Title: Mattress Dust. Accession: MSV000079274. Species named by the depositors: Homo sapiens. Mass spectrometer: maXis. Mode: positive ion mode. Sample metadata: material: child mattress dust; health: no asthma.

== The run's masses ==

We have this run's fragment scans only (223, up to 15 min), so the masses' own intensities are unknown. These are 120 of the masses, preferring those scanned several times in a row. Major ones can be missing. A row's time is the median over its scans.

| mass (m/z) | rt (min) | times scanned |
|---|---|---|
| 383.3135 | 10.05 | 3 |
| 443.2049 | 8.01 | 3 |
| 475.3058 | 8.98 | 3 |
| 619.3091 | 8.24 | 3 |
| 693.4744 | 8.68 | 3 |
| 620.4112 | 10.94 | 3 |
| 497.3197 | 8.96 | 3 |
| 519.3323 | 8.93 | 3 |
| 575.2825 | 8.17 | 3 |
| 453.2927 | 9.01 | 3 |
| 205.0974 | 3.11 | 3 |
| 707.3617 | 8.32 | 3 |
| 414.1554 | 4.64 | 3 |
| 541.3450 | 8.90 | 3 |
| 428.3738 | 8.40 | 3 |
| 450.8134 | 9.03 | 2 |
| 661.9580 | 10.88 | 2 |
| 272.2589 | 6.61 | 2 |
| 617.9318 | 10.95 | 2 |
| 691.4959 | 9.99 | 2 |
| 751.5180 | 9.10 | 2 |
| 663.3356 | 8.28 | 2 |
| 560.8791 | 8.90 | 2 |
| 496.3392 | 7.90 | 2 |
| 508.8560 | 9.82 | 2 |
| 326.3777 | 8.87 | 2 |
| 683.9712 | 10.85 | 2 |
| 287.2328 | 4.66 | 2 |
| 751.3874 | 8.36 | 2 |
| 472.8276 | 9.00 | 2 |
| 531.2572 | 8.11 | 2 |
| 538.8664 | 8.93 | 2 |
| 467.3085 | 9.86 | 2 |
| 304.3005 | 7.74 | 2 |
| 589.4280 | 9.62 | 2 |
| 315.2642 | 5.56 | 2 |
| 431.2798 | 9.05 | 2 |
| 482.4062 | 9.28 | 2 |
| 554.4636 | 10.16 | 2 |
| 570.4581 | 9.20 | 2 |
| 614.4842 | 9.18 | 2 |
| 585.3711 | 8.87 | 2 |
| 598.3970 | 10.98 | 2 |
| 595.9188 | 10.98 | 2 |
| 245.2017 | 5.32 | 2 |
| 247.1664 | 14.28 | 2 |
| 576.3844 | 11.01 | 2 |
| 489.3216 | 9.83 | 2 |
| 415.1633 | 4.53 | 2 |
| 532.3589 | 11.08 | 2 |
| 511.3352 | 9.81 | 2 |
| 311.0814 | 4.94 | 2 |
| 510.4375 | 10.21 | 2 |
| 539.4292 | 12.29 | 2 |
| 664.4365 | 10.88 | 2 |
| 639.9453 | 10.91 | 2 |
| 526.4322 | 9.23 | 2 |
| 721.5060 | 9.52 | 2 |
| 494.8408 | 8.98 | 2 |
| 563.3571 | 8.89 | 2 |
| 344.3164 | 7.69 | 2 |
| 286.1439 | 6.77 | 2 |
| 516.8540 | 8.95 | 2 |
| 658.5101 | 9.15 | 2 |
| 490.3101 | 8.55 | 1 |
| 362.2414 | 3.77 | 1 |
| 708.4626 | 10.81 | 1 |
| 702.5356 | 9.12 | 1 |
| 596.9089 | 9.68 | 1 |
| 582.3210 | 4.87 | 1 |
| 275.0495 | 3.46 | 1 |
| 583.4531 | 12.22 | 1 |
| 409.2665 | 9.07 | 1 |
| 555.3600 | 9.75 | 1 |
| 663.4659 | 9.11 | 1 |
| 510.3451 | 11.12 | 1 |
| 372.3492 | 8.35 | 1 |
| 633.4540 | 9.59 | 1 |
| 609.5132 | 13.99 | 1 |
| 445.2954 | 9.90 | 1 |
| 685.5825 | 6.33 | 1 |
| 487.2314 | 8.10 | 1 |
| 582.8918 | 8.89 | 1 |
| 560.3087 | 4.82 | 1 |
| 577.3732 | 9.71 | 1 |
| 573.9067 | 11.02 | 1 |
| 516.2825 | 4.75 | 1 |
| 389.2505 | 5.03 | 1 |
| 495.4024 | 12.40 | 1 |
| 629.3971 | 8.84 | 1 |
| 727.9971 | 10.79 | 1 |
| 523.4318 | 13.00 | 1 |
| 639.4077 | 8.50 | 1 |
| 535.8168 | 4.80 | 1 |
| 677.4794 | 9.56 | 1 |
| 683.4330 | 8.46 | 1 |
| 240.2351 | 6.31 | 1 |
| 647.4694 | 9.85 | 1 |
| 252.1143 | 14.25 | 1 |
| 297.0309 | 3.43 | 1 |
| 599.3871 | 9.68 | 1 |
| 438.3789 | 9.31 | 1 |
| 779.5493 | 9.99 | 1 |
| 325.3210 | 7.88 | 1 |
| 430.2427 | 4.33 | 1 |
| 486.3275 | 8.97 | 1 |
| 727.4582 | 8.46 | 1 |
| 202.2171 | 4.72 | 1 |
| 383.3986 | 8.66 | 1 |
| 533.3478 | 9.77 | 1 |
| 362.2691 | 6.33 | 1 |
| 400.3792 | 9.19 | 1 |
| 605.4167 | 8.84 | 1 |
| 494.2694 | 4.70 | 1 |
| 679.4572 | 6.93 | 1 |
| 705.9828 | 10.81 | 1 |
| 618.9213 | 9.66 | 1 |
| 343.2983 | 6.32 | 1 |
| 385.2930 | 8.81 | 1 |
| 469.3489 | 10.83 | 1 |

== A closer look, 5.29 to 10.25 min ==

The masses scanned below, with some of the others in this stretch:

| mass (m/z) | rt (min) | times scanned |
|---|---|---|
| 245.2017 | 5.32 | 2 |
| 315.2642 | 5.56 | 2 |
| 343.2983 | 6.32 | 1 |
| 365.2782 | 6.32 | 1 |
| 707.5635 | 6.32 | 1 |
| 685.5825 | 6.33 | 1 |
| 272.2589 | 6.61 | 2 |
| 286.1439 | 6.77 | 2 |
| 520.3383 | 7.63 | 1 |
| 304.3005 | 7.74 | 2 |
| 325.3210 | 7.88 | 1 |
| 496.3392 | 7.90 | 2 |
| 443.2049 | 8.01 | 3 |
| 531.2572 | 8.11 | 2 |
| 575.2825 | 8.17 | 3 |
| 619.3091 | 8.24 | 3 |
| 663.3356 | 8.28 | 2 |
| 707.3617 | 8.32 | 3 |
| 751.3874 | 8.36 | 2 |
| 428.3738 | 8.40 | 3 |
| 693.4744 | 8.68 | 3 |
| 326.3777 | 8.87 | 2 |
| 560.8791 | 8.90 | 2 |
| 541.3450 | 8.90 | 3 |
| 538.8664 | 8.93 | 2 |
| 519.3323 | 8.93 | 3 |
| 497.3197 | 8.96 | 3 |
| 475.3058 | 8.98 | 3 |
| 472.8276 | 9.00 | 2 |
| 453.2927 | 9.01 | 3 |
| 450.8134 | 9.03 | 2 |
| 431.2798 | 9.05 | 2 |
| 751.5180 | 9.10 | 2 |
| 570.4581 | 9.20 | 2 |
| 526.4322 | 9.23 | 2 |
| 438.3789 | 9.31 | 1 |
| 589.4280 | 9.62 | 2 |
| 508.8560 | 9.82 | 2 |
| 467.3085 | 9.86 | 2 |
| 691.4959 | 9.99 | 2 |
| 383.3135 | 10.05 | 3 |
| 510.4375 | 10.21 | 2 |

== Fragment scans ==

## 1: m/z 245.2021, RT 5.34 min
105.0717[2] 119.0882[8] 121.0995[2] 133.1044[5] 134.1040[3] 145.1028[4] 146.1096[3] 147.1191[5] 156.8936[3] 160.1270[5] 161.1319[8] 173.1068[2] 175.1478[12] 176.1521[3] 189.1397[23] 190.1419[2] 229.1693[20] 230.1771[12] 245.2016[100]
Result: [M+H]+ of C16H24N2: Xylometazoline, Cc1cc(C(C)(C)C)cc(C)c1CC1=NCCN1. (p = 0.99).
Possible structures for C16H24N2 [M+H]+ (probability):
  Xylometazoline, Cc1cc(C(C)(C)C)cc(C)c1CC1=NCCN1, p=0.99
  other, p=0.01

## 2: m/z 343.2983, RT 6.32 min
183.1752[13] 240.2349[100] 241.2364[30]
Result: Assigned product ions: 240.2349 C15H30NO+, 183.1752 C12H23O+. Composition C19H39N2O3+; not identified further. (p = 1.00)

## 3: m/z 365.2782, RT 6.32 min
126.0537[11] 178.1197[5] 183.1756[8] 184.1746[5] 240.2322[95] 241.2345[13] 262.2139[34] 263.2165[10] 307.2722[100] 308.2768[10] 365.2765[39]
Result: [M+Na]+ of C19H38N2O3: Lauramidopropyl betaine, CCCCCCCCCCCC(=O)NCCC[N+](C)(C)CC(=O)[O-], or an isomer much like it. (p = 0.97)

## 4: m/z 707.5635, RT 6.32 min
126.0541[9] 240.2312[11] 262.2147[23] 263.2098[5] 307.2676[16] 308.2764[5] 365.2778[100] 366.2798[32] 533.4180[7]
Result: Appears at about the same time as scan 3, and together they fit one molecule, C19H38N2O3, as [M+Na]+ there and [2M+Na]+ here. The ion is then C38H76N4NaO6+.

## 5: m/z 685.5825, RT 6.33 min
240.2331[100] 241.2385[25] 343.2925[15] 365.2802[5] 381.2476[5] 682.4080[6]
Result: Comes out with scan 3, and the two masses fit one molecule, C19H38N2O3, as [M+Na]+ there and [2M+H]+ here. That would make the ion C38H77N4O6+.

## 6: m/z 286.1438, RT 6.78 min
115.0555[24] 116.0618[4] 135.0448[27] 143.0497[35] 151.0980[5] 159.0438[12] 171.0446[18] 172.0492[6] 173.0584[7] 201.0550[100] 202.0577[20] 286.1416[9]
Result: Losses: C5H11N (piperidine) to 201.0550. [M+H]+ of Piperine (C17H19NO3); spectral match. O=C(C=CC=Cc1ccc2c(c1)OCO2)N1CCCCC1

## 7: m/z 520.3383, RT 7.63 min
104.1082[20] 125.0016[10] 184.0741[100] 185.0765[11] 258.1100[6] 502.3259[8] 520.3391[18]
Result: Assigned product ions: 502.3259 C26H49NO6P+, 125.0016 C2H6O4P+, 104.1082 C5H14NO+. Level 3: LPC 18:2 | C26H50NO7P | [M+H]+.

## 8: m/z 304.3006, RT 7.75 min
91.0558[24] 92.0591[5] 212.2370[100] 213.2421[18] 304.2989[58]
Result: [M]+ of C21H38N: Benzododecinium, CCCCCCCCCCCC[N+](C)(C)Cc1ccccc1, or an isomer much like it. (p = 0.97) Likely class: Benzene and substituted derivatives.

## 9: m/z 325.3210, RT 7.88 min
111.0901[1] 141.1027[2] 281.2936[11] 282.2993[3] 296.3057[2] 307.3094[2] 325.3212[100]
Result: Assigned product ions: 307.3094 C20H39N2+, 281.2936 C18H37N2+, 141.1027 C7H13N2O+, 111.0901 C6H11N2+. Composition C20H41N2O+; not identified further. (p = 0.98)

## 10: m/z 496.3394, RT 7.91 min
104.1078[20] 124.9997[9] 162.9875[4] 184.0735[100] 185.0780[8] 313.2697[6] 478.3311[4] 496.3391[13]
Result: Fragment formulas: 184.0735 C5H15NO4P+, 124.9997 C2H6O4P+, 104.1078 C5H14NO+. [M+H]+ of LPC 16:0, C24H50NO7P (rule-based lipid annotation). The spectrum gives chain length, not branching or attachment site.

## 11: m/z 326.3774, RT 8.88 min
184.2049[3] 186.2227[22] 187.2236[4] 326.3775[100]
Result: Fragment formulas: 186.2227 C12H28N+, 184.2049 C12H26N+. [M]+ of C22H48N: Didecyl-dimethylammonium, CCCCCCCCCC[N+](C)(C)CCCCCCCCCC, or an isomer much like it. (p = 0.96)

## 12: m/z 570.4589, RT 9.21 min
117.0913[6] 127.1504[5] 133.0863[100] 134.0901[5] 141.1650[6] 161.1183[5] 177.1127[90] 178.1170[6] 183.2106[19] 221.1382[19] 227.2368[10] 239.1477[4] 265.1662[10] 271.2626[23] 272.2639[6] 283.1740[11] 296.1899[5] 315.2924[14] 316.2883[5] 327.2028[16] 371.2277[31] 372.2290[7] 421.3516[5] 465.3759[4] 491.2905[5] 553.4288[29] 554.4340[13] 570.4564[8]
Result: Fragment formulas: 553.4288 C29H61O9+, 371.2277 C16H35O9+, 327.2028 C14H31O8+, 271.2626 C17H35O2+, 221.1382 C10H21O5+, 183.2106 C13H27+. Ion C29H64NO9+, likely [M+NH4]+ of C29H60O9; structure open. (p = 0.91).
Possible structures for C29H60O9 [M+NH4]+ (probability):
  CCCCCCCCCCCCCOCCOCCOCCOCCOCCOCCOCCOCCO, p=0.33
  CC(C)CCCCCCCCCCOCCOCCOCCOCCOCCOCCOCCOCCO, p=0.07
  other, p=0.60

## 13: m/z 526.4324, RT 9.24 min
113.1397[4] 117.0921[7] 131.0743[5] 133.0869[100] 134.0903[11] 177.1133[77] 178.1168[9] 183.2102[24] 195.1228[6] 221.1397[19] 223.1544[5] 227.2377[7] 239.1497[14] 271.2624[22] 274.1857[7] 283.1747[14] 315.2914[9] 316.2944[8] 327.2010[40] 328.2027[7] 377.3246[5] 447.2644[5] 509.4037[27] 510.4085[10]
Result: Assigned ions: 509.4037 C27H57O8+, 327.2010 C14H31O8+, 283.1747 C12H27O7+, 271.2624 C17H35O2+, 239.1497 C10H23O6+, 183.2102 C13H27+. Ion C27H60NO8+, likely [M+NH4]+ of C27H56O8; structure open. (p = 0.99).
Possible structures for C27H56O8 [M+NH4]+ (probability):
  CCCCCCCCCCCCCOCCOCCOCCOCCOCCOCCOCCO, p=0.23
  CC(C)CCCCCCCCCCOCCOCCOCCOCCOCCOCCOCCO, p=0.15
  other, p=0.62

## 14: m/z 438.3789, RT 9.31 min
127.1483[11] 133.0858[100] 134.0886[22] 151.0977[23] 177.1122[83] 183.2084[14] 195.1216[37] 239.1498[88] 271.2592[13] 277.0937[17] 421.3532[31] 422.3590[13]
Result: Assigned ions: 239.1498 C10H23O6+, 195.1216 C8H19O5+. Ion C23H52NO6+, likely [M+NH4]+ of C23H48O6; structure open. (p = 0.95).
Possible structures for C23H48O6 [M+NH4]+ (probability):
  2-[2-[2-[2-(2-tridecoxyethoxy)ethoxy]ethoxy]ethoxy]ethanol, CCCCCCCCCCCCCOCCOCCOCCOCCOCCO, p=0.21
  other, p=0.79

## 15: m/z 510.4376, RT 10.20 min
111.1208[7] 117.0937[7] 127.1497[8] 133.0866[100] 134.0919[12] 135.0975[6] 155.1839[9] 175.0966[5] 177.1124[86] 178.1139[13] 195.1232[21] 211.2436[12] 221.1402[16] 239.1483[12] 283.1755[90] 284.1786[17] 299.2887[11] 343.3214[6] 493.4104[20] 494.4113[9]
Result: Fragments: 493.4104 C27H57O7+, 283.1755 C12H27O7+, 195.1232 C8H19O5+. Ion C27H60NO7+, likely [M+NH4]+ of C27H56O7; structure open. (p = 0.96).
Possible structures for C27H56O7 [M+NH4]+ (probability):
  CCCCCCCCCCCCCCCOCCOCCOCCOCCOCCOCCO, p=0.45
  other, p=0.55

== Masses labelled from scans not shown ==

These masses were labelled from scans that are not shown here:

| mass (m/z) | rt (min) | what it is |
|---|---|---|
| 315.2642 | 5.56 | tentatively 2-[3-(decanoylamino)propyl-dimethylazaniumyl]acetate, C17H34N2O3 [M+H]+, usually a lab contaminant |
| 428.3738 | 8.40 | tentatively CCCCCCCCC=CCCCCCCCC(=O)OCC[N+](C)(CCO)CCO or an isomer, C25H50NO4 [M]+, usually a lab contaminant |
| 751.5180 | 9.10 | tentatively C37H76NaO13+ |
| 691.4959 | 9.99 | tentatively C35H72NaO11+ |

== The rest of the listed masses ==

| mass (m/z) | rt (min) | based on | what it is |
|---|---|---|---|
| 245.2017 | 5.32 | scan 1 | Xylometazoline, C16H24N2 [M+H]+ |
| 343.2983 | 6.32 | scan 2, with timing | probably [M+H]+ of the molecule that gives 365.2782 (Lauramidopropyl betaine or an isomer), usually a lab contaminant |
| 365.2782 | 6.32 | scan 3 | Lauramidopropyl betaine or an isomer, C19H38N2O3 [M+Na]+, usually a lab contaminant |
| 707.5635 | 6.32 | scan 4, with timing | probably [2M+Na]+ of the molecule that gives 365.2782 (Lauramidopropyl betaine or an isomer), usually a lab contaminant |
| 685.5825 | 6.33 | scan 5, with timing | probably [2M+H]+ of the molecule that gives 365.2782 (Lauramidopropyl betaine or an isomer), usually a lab contaminant |
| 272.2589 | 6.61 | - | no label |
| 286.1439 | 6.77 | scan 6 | putatively Piperine, C17H19NO3 [M+H]+ |
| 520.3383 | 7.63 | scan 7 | LPC 18:2, C26H50NO7P [M+H]+ |
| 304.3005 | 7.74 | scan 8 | Benzododecinium or an isomer, C21H38N [M]+, usually a lab contaminant |
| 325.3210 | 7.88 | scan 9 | C20H41N2O+ |
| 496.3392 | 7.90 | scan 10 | LPC 16:0, C24H50NO7P [M+H]+ |
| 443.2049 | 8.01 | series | likely a PEG-type polymer or detergent, one of a series with steps of C2H4O |
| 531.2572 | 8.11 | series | likely a PEG-type polymer or detergent, one of a series with steps of C2H4O |
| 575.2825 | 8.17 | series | likely a PEG-type polymer or detergent, one of a series with steps of C2H4O |
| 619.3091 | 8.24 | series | likely a PEG-type polymer or detergent, one of a series with steps of C2H4O |
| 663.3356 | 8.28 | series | likely a PEG-type polymer or detergent, one of a series with steps of C2H4O |
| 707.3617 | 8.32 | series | likely a PEG-type polymer or detergent, one of a series with steps of C2H4O |
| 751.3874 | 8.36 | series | likely a PEG-type polymer or detergent, one of a series with steps of C2H4O |
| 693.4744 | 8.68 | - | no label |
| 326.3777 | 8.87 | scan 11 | Didecyl-dimethylammonium or an isomer, C22H48N [M]+, usually a lab contaminant |
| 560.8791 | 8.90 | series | likely a PEG-type polymer or detergent, one of a series with steps of C2H4O |
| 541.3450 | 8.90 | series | likely a PEG-type polymer or detergent, one of a series with steps of C2H4O |
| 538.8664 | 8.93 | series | likely a PEG-type polymer or detergent, one of a series with steps of C2H4O |
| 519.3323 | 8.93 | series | likely a PEG-type polymer or detergent, one of a series with steps of C2H4O |
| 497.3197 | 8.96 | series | likely a PEG-type polymer or detergent, one of a series with steps of C2H4O |
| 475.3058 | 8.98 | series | likely a PEG-type polymer or detergent, one of a series with steps of C2H4O |
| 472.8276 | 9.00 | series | likely a PEG-type polymer or detergent, one of a series with steps of C2H4O |
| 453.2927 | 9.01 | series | likely a PEG-type polymer or detergent, one of a series with steps of C2H4O |
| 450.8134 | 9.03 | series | likely a PEG-type polymer or detergent, one of a series with steps of C2H4O |
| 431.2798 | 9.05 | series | likely a PEG-type polymer or detergent, one of a series with steps of C2H4O |
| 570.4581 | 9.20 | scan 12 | probably C29H60O9 [M+NH4]+, in a PEG-type series, so probably a contaminant |
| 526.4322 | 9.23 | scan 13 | probably C27H56O8 [M+NH4]+, in a PEG-type series, so probably a contaminant |
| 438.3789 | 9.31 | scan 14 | probably C23H48O6 [M+NH4]+, in a PEG-type series, so probably a contaminant |
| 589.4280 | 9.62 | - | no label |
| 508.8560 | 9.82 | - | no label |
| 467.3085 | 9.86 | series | likely a PEG-type polymer or detergent, one of a series with steps of C2H4O |
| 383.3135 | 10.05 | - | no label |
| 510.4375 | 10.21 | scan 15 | probably C27H56O7 [M+NH4]+ |

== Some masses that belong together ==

- At 6.32 min, 4 masses probably come from one molecule, Lauramidopropyl betaine or an isomer (C19H38N2O3), usually a lab contaminant: 365.2782 [M+Na]+, 343.2983 [M+H]+, 685.5825 [2M+H]+ and 707.5635 [2M+Na]+.